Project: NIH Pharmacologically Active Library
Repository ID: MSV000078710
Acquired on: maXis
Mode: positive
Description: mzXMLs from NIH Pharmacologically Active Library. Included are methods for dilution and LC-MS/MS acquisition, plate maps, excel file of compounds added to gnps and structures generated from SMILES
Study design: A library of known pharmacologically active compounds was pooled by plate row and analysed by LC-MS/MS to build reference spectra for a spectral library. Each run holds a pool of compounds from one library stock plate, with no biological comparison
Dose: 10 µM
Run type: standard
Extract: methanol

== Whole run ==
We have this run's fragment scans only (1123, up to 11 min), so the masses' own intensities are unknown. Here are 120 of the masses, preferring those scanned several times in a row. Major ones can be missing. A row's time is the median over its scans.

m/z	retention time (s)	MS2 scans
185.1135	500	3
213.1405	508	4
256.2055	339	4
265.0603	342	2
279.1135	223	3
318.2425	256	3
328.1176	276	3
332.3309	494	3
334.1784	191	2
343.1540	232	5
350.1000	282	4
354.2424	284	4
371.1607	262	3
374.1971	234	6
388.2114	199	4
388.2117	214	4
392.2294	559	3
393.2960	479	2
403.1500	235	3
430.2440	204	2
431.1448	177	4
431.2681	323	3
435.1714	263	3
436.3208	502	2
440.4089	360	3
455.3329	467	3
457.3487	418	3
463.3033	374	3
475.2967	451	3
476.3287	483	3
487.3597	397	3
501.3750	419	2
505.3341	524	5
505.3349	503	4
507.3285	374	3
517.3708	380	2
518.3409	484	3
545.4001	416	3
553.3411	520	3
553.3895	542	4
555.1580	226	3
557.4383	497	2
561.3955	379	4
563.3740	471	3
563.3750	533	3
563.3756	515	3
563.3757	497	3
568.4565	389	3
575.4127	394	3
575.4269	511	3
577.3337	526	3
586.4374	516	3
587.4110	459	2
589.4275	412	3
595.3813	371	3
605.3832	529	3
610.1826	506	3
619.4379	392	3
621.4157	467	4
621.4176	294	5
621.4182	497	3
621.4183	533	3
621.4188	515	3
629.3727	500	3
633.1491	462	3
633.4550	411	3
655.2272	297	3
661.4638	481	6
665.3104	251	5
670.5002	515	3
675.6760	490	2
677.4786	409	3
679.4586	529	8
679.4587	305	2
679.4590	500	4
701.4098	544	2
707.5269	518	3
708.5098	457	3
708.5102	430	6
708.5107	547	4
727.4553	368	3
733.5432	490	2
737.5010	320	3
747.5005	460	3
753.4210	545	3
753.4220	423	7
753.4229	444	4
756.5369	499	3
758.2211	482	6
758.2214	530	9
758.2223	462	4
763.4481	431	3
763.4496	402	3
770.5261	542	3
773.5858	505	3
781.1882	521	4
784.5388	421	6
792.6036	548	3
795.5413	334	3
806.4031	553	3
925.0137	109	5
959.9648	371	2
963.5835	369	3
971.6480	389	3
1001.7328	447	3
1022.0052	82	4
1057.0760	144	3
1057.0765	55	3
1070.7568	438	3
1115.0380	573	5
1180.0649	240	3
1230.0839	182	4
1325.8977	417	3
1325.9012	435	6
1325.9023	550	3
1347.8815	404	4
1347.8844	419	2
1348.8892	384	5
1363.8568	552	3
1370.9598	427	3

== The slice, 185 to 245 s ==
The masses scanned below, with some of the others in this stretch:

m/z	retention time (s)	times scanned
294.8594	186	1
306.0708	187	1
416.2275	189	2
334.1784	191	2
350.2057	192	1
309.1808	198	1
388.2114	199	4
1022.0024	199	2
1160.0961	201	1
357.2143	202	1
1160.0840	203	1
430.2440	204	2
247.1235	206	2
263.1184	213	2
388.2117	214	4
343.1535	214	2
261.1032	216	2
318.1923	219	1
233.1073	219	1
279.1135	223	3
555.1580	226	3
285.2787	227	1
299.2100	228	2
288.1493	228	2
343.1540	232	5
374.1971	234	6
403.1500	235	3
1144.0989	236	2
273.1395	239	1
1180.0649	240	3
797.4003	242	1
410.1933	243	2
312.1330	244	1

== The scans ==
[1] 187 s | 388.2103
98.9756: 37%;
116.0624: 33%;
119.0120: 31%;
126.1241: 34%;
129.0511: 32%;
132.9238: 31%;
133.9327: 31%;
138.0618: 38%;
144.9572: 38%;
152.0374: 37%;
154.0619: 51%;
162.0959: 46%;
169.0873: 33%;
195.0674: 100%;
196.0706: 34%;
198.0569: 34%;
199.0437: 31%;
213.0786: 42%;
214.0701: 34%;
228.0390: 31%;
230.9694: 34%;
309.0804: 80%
Tentatively Trimebutine, CCC(COC(=O)c1cc(OC)c(OC)c(OC)c1)(c1ccccc1)N(C)C (C22H29NO5, [M+H]+). Much of the strong signal is not assigned to this ion.

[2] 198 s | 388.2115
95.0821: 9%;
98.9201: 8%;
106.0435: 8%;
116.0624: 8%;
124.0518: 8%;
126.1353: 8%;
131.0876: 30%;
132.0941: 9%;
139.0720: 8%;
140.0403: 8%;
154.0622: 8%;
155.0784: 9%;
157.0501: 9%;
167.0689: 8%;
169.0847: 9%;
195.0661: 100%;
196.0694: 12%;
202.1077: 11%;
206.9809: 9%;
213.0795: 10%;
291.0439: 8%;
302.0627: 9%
Tentatively Trimebutine, CCC(COC(=O)c1cc(OC)c(OC)c(OC)c1)(c1ccccc1)N(C)C (C22H29NO5, [M+H]+). Likely class: Benzene and substituted derivatives.
Fragment ions: 202.1077 C9H16NO4+; 195.0661 C10H11O4+; 169.0847 C9H13O3+; 167.0689 C9H11O3+; 157.0501 C7H9O4+
Chance of each structure for C22H29NO5 [M+H]+: Trimebutine, CCC(COC(=O)c1cc(OC)c(OC)c(OC)c1)(c1ccccc1)N(C)C (0.58); N-(4-hexoxyphenyl)-3,4,5-trimethoxybenzamide, CCCCCCOc1ccc(NC(=O)c2cc(OC)c(OC)c(OC)c2)cc1 (0.10); other (0.32)

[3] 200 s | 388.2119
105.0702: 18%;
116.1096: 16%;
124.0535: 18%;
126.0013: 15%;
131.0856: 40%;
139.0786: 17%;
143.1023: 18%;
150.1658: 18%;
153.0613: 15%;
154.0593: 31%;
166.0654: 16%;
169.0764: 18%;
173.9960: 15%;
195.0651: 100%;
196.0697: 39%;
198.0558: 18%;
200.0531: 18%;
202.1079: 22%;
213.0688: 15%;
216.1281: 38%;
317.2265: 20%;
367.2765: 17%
Tentatively Trimebutine, CCC(COC(=O)c1cc(OC)c(OC)c(OC)c1)(c1ccccc1)N(C)C (C22H29NO5, [M+H]+).

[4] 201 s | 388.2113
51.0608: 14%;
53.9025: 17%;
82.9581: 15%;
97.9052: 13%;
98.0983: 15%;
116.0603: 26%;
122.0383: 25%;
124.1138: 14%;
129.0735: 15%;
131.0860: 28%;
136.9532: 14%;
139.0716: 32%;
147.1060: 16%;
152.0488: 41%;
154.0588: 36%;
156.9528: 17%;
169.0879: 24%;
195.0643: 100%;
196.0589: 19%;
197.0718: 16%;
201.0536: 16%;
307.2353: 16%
Tentatively Trimebutine, CCC(COC(=O)c1cc(OC)c(OC)c(OC)c1)(c1ccccc1)N(C)C (C22H29NO5, [M+H]+). Much of the strong signal is not assigned to this ion.

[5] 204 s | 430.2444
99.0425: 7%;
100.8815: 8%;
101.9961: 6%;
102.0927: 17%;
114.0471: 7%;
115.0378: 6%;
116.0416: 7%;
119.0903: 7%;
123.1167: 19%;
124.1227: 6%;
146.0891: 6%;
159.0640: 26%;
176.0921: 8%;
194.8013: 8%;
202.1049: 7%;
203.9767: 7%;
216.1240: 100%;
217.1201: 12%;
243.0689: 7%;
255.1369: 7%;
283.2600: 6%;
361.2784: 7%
Likely COC(=O)CCC(=O)OCCN1C(C)(C)CC(OC(=O)CCC(=O)OC)CC1(C)C (C21H35NO8, [M+H]+). This scan alone may not settle the call.
Fragment ions: 283.2600 C18H35O2+; 217.1201 C14H17O2+; 216.1240 C10H18NO4+; 202.1049 C9H16NO4+; 176.0921 C7H14NO4+; 159.0640 C7H11O4+; 123.1167 C9H15+; 115.0378 C5H7O3+; 102.0927 C5H12NO+; 99.0425 C5H7O2+
Chance of each structure for C21H35NO8 [M+H]+: COC(=O)CCC(=O)OCCN1C(C)(C)CC(OC(=O)CCC(=O)OC)CC1(C)C (0.73); other (0.27)

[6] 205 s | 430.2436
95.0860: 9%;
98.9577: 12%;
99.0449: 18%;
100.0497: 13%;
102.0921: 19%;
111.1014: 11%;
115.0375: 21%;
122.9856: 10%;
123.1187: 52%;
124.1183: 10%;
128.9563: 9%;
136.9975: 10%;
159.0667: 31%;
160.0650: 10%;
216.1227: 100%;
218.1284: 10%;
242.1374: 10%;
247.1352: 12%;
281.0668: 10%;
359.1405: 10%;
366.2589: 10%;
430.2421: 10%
Likely COC(=O)CCC(=O)OCCN1C(C)(C)CC(OC(=O)CCC(=O)OC)CC1(C)C (C21H35NO8, [M+H]+). This scan alone may not settle the call.
Fragment ions: 430.2421 C21H36NO8+ precursor; 242.1374 C12H20NO4+; 216.1227 C10H18NO4+; 115.0375 C5H7O3+; 102.0921 C5H12NO+; 99.0449 C5H7O2+; 95.0860 C7H11+
Chance of each structure for C21H35NO8 [M+H]+: COC(=O)CCC(=O)OCCN1C(C)(C)CC(OC(=O)CCC(=O)OC)CC1(C)C (0.72); other (0.28)

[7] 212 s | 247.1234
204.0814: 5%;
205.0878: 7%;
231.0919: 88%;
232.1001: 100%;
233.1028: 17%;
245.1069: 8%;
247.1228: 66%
Likely formula C17H14N2 ([M+H]+, ion C17H15N2+).
Fragment ions: 247.1228 C17H15N2+ precursor; 231.0919 C16H11N2+ (loss of CH4); 204.0814 C15H10N+ (loss of C2H5N)
Chance of each structure for C17H14N2 [M+H]+: Ellipticine, Cc1c2cc[nH]cc2c(C)c2c1nc1ccccc12 (0.27); Olivacine, Cc1nccc2c(C)c3[nH]c4ccccc4c3cc12 (0.11); other (0.62)

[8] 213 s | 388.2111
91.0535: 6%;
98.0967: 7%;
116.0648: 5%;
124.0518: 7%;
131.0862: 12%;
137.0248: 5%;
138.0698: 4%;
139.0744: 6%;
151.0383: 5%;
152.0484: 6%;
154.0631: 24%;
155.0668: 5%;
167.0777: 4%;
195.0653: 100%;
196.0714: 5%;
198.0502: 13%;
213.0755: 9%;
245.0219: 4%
Trimebutine, CCC(COC(=O)c1cc(OC)c(OC)c(OC)c1)(c1ccccc1)N(C)C; C22H29NO5, [M+H]+. No standard was run. Likely class: Benzene and substituted derivatives.
Fragment ions: 213.0755 C10H13O5+; 195.0653 C10H11O4+; 154.0631 C11H8N+; 152.0484 C11H6N+; 151.0383 C8H7O3+; 139.0744 C8H11O2+; 131.0862 C10H11+; 98.0967 C6H12N+; 91.0535 C7H7+
Chance of each structure for C22H29NO5 [M+H]+: Trimebutine, CCC(COC(=O)c1cc(OC)c(OC)c(OC)c1)(c1ccccc1)N(C)C (0.97); other (0.03)

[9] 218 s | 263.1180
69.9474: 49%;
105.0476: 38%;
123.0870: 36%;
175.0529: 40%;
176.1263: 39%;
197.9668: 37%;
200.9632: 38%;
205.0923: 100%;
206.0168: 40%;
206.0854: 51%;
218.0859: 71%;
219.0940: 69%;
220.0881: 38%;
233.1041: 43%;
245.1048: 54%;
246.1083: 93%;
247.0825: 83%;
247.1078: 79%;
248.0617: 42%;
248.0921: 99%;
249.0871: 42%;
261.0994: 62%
Ion formula probably C17H15N2O+. Much of the strong signal is not assigned to this ion.

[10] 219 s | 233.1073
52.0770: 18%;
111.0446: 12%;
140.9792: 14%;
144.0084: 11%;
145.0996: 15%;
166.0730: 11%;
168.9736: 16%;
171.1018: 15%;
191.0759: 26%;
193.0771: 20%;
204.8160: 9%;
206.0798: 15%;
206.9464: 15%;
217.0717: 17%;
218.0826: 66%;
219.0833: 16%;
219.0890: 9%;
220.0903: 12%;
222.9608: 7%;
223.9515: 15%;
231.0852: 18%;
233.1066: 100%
Ion formula probably C16H13N2+.

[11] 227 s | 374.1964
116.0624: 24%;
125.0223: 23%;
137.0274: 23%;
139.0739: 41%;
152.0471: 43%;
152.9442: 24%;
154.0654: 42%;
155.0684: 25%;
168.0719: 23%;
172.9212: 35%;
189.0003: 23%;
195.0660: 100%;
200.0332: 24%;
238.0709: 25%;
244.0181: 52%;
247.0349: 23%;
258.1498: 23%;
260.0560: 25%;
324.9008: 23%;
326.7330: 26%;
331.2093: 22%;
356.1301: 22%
Ion formula probably C21H28NO5+. This scan alone may not settle the call.
Fragment ions: 260.0560 C13H10NO5+; 258.1498 C16H20NO2+; 238.0709 C11H12NO5+; 200.0332 C11H6NO3+; 195.0660 C10H11O4+; 155.0684 C8H11O3+; 154.0654 C11H8N+; 139.0739 C8H11O2+; 125.0223 C6H5O3+
Chance of each structure for C21H27NO5 [M+H]+: CCC(COC(=O)c1cc(OC)c(OC)c(OC)c1)(NC)c1ccccc1 (0.27); COc1cc(C(=O)NC2CCCCC2Cc2ccco2)cc(OC)c1OC (0.03); other (0.70)

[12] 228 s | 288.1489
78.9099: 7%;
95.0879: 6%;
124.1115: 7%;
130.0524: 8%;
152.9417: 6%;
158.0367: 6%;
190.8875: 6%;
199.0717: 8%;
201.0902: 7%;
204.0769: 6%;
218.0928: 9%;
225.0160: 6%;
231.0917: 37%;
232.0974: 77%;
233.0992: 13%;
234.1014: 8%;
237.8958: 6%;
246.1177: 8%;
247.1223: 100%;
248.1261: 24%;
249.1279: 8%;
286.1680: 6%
Ion formula probably C19H18N3+.
Fragment ions: 247.1223 C17H15N2+ (loss of C2H3N); 231.0917 C16H11N2+ (loss of C3H7N)

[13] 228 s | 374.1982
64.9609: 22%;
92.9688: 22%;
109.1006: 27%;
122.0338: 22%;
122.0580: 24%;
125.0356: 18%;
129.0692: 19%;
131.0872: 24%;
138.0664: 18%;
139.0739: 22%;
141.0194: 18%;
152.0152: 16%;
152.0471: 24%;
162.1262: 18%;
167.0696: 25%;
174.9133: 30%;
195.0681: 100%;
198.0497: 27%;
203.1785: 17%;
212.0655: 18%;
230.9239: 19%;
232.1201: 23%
Likely formula C21H27NO5 ([M+H]+, ion C21H28NO5+). Likely class: Benzene and substituted derivatives. This scan alone may not settle the call.
Fragment ions: 203.1785 C15H23+; 167.0696 C9H11O3+; 162.1262 C11H16N+; 141.0194 C6H5O4+; 139.0739 C8H11O2+; 129.0692 C10H9+; 122.0580 C7H8NO+; 109.1006 C8H13+
Chance of each structure for C21H27NO5 [M+H]+: CCC(COC(=O)c1cc(OC)c(OC)c(OC)c1)(NC)c1ccccc1 (0.26); COc1cc(C(=O)NCC(C)(O)CCc2ccccc2)cc(OC)c1OC (0.15); 3,4,5-trimethoxy-N-(2-methoxy-2-phenylbutyl)benzamide, CCC(CNC(=O)c1cc(OC)c(OC)c(OC)c1)(OC)c1ccccc1 (0.03); other (0.56)

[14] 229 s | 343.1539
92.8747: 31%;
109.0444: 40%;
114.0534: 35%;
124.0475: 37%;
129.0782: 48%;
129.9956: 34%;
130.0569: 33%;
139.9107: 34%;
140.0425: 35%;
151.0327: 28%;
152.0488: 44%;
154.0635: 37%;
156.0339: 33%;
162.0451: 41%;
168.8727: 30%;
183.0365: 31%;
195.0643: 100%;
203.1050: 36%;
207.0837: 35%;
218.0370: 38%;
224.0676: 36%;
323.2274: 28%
Ion formula probably C20H23O5+. This scan alone may not settle the call. Much of the strong signal is not assigned to this ion.

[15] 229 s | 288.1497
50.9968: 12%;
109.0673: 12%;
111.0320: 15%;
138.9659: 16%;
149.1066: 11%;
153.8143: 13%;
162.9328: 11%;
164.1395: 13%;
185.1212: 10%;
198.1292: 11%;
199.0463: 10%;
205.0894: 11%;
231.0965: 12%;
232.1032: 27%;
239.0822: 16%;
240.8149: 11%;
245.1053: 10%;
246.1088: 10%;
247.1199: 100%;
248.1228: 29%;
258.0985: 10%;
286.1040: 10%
Ion formula probably C19H18N3+. This scan alone may not settle the call. Much of the strong signal is not assigned to this ion.

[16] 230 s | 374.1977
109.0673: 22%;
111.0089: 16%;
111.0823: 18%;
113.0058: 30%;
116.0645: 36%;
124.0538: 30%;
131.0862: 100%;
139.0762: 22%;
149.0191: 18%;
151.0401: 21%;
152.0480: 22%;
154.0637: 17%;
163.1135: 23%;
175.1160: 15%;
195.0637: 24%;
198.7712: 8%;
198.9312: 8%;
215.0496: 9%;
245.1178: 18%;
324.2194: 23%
Likely formula C21H27NO5 ([M+H]+, ion C21H28NO5+).
Fragment ions: 245.1178 C15H17O3+; 195.0637 C10H11O4+; 154.0637 C11H8N+; 152.0480 C11H6N+; 151.0401 C8H7O3+; 139.0762 C8H11O2+; 131.0862 C10H11+; 111.0089 C5H3O3+
Chance of each structure for C21H27NO5 [M+H]+: CCC(COC(=O)c1cc(OC)c(OC)c(OC)c1)(NC)c1ccccc1 (0.44); COc1cc(C(=O)NC2CCCCC2Cc2ccco2)cc(OC)c1OC (0.05); other (0.51)

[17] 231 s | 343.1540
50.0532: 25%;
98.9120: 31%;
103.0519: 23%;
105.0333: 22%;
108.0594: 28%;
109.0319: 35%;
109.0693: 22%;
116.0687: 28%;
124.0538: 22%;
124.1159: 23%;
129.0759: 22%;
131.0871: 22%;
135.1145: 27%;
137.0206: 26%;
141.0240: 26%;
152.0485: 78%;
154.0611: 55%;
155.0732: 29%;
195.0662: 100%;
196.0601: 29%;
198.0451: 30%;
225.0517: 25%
Ion formula probably C20H23O5+. This scan alone may not settle the call. Much of the strong signal is not assigned to this ion.

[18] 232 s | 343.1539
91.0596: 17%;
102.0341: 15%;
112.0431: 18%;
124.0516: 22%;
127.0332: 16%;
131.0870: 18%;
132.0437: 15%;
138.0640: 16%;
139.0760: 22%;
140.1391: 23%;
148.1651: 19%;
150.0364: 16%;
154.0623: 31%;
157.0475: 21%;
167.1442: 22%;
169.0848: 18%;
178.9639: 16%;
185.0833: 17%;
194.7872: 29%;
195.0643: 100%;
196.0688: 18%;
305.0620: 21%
Ion formula probably C20H23O5+. Much of the strong signal is not assigned to this ion.

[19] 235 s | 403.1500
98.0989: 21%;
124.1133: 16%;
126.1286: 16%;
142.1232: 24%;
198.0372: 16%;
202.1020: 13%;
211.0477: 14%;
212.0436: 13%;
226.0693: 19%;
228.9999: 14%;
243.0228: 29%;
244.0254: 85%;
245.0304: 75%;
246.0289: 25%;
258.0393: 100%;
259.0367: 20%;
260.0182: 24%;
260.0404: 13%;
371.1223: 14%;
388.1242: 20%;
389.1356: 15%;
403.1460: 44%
Tentatively Sulforidazine, CN1CCCCC1CCN1c2ccccc2Sc2ccc(S(C)(=O)=O)cc21 or a related isomer (C21H26N2O2S2, [M+H]+). This scan alone may not settle the call.
Fragment ions: 403.1460 C21H27N2O2S2+ precursor; 389.1356 C20H25N2O2S2+ (loss of CH2); 371.1223 C20H23N2OS2+ (loss of CH4O); 260.0182 C13H10NOS2+; 259.0367 C13H11N2S2+; 258.0393 C14H12NS2+; 244.0254 C13H10NS2+; 198.0372 C12H8NS+; 142.1232 C8H16NO+; 126.1286 C8H16N+; 124.1133 C8H14N+
Chance of each structure for C21H26N2O2S2 [M+H]+: Sulforidazine, CN1CCCCC1CCN1c2ccccc2Sc2ccc(S(C)(=O)=O)cc21 (0.31); CSc1ccc2c(c1)N(CCC1CCCCN1C)c1ccccc1S2(=O)=O (0.05); other (0.64)

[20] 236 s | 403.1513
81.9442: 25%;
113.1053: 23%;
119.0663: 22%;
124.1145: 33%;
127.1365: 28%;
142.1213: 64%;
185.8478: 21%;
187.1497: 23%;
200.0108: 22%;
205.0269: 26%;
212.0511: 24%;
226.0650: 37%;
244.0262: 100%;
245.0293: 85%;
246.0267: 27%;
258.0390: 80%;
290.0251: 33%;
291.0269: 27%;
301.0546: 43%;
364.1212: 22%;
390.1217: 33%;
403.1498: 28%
Tentatively Sulforidazine, CN1CCCCC1CCN1c2ccccc2Sc2ccc(S(C)(=O)=O)cc21 (C21H26N2O2S2, [M+H]+). This scan alone may not settle the call.
Fragment ions: 403.1498 C21H27N2O2S2+ precursor; 291.0269 C13H11N2O2S2+; 258.0390 C14H12NS2+; 244.0262 C13H10NS2+; 142.1213 C8H16NO+; 113.1053 C6H13N2+
Chance of each structure for C21H26N2O2S2 [M+H]+: Sulforidazine, CN1CCCCC1CCN1c2ccccc2Sc2ccc(S(C)(=O)=O)cc21 (0.51); CSc1ccc2c(c1)N(CCC1CCCCN1C)c1ccccc1S2(=O)=O (0.07); other (0.42)

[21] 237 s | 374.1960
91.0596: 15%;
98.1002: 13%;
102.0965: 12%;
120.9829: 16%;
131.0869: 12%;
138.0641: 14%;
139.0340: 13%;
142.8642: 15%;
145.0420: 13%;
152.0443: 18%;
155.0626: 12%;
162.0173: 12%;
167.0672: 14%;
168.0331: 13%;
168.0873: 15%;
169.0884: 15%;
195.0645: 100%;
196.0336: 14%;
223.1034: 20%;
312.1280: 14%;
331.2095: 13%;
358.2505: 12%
Ion formula probably C21H28NO5+. This scan alone may not settle the call. Much of the strong signal is not assigned to this ion.

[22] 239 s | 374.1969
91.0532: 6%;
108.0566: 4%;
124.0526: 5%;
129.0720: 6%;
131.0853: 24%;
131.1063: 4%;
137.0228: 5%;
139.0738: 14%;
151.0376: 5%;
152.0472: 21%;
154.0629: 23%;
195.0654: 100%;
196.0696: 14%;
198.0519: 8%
Likely formula C21H27NO5 ([M+H]+, ion C21H28NO5+). Likely class: Benzene and substituted derivatives.
Fragment ions: 195.0654 C10H11O4+; 154.0629 C11H8N+; 151.0376 C8H7O3+; 139.0738 C8H11O2+; 137.0228 C7H5O3+; 131.1063 C7H15O2+; 131.0853 C10H11+; 91.0532 C7H7+

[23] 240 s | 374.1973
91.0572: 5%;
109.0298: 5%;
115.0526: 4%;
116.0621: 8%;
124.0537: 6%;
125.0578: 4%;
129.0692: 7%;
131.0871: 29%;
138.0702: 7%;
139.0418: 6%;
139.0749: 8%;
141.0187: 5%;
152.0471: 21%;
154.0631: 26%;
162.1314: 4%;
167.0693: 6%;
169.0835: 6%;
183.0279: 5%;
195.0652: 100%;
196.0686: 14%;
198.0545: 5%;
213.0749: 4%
Likely formula C21H27NO5 ([M+H]+, ion C21H28NO5+). Likely class: Benzene and substituted derivatives.
Fragment ions: 213.0749 C10H13O5+; 198.0545 C12H8NO2+; 195.0652 C10H11O4+; 183.0279 C8H7O5+; 169.0835 C9H13O3+; 167.0693 C9H11O3+; 154.0631 C11H8N+; 141.0187 C6H5O4+; 139.0749 C8H11O2+; 129.0692 C10H9+; 125.0578 C7H9O2+; 115.0526 C9H7+; 109.0298 C6H5O2+

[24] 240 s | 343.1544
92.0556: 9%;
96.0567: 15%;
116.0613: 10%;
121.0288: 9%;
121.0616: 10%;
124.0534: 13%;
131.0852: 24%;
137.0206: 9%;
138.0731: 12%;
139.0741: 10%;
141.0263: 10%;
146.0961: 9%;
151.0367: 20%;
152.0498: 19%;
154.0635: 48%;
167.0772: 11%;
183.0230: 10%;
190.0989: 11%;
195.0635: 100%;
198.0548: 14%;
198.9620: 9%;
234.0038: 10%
Ion formula probably C20H23O5+.
Fragment ions: 195.0635 C10H11O4+; 151.0367 C8H7O3+; 139.0741 C8H11O2+; 131.0852 C10H11+; 121.0288 C7H5O2+
Chance of each structure for C20H22O5 [M+H]+: [(Z)-2-phenylbut-1-enyl] 3,4,5-trimethoxybenzoate, CCC(=COC(=O)c1cc(OC)c(OC)c(OC)c1)c1ccccc1 (0.20); 5,6,7,8-tetrahydronaphthalen-2-yl 3,4,5-trimethoxybenzoate, COc1cc(C(=O)Oc2ccc3c(c2)CCCC3)cc(OC)c1OC (0.10); 1,2,3,4-tetrahydronaphthalen-2-yl 2,4,5-trimethoxybenzoate, COc1cc(OC)c(C(=O)OC2CCc3ccccc3C2)cc1OC (0.07); 1,2,3,4-tetrahydronaphthalen-2-yl 3,4,5-trimethoxybenzoate, COc1cc(C(=O)OC2CCc3ccccc3C2)cc(OC)c1OC (0.06); other (0.57)

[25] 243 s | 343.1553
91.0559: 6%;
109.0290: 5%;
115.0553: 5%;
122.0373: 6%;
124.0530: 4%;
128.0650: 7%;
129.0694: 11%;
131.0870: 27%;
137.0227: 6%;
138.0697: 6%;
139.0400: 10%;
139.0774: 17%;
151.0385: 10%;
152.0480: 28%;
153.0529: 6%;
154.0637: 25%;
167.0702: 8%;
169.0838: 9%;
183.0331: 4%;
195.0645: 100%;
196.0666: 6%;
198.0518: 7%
Likely formula C20H22O5 ([M+H]+, ion C20H23O5+).
Fragment ions: 195.0645 C10H11O4+; 169.0838 C9H13O3+; 167.0702 C9H11O3+; 151.0385 C8H7O3+; 139.0400 C7H7O3+; 137.0227 C7H5O3+; 131.0870 C10H11+; 129.0694 C10H9+; 115.0553 C9H7+; 109.0290 C6H5O2+
Chance of each structure for C20H22O5 [M+H]+: [(Z)-2-phenylbut-2-enyl] 3,4,5-trimethoxybenzoate, CC=C(COC(=O)c1cc(OC)c(OC)c(OC)c1)c1ccccc1 (0.06); 1,2,3,4-tetrahydronaphthalen-2-yl 3,4,5-trimethoxybenzoate, COc1cc(C(=O)OC2CCc3ccccc3C2)cc(OC)c1OC (0.06); other (0.88)

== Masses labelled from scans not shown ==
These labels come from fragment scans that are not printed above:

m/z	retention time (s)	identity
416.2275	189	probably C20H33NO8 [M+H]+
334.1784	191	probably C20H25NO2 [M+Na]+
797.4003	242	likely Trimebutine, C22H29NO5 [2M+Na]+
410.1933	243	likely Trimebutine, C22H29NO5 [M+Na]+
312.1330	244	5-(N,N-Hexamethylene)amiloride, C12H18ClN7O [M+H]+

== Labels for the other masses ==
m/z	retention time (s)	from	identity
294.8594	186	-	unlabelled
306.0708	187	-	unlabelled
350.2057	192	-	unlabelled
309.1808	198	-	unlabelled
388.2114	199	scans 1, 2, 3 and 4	tentatively Trimebutine, C22H29NO5 [M+H]+ (the spectrum may be mixed)
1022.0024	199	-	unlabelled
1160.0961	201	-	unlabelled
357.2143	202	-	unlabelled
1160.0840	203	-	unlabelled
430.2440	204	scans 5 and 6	likely COC(=O)CCC(=O)OCCN1C(C)(C)CC(OC(=O)CCC(=O)OC)CC1(C)C, C21H35NO8 [M+H]+, usually a lab contaminant
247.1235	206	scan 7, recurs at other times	probably C17H14N2 [M+H]+ (perhaps background, or a peak's tail)
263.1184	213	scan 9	tentatively C17H15N2O+ (the spectrum may be mixed)
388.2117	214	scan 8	Trimebutine, C22H29NO5 [M+H]+
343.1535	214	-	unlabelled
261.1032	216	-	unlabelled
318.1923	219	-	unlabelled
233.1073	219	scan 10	tentatively C16H13N2+
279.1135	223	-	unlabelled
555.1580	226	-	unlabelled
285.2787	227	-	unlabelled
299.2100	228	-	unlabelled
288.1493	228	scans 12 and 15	tentatively C19H18N3+
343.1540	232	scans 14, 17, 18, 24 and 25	probably C20H22O5 [M+H]+
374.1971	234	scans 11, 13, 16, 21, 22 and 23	probably C21H27NO5 [M+H]+
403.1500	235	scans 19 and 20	tentatively Sulforidazine or an isomer, C21H26N2O2S2 [M+H]+
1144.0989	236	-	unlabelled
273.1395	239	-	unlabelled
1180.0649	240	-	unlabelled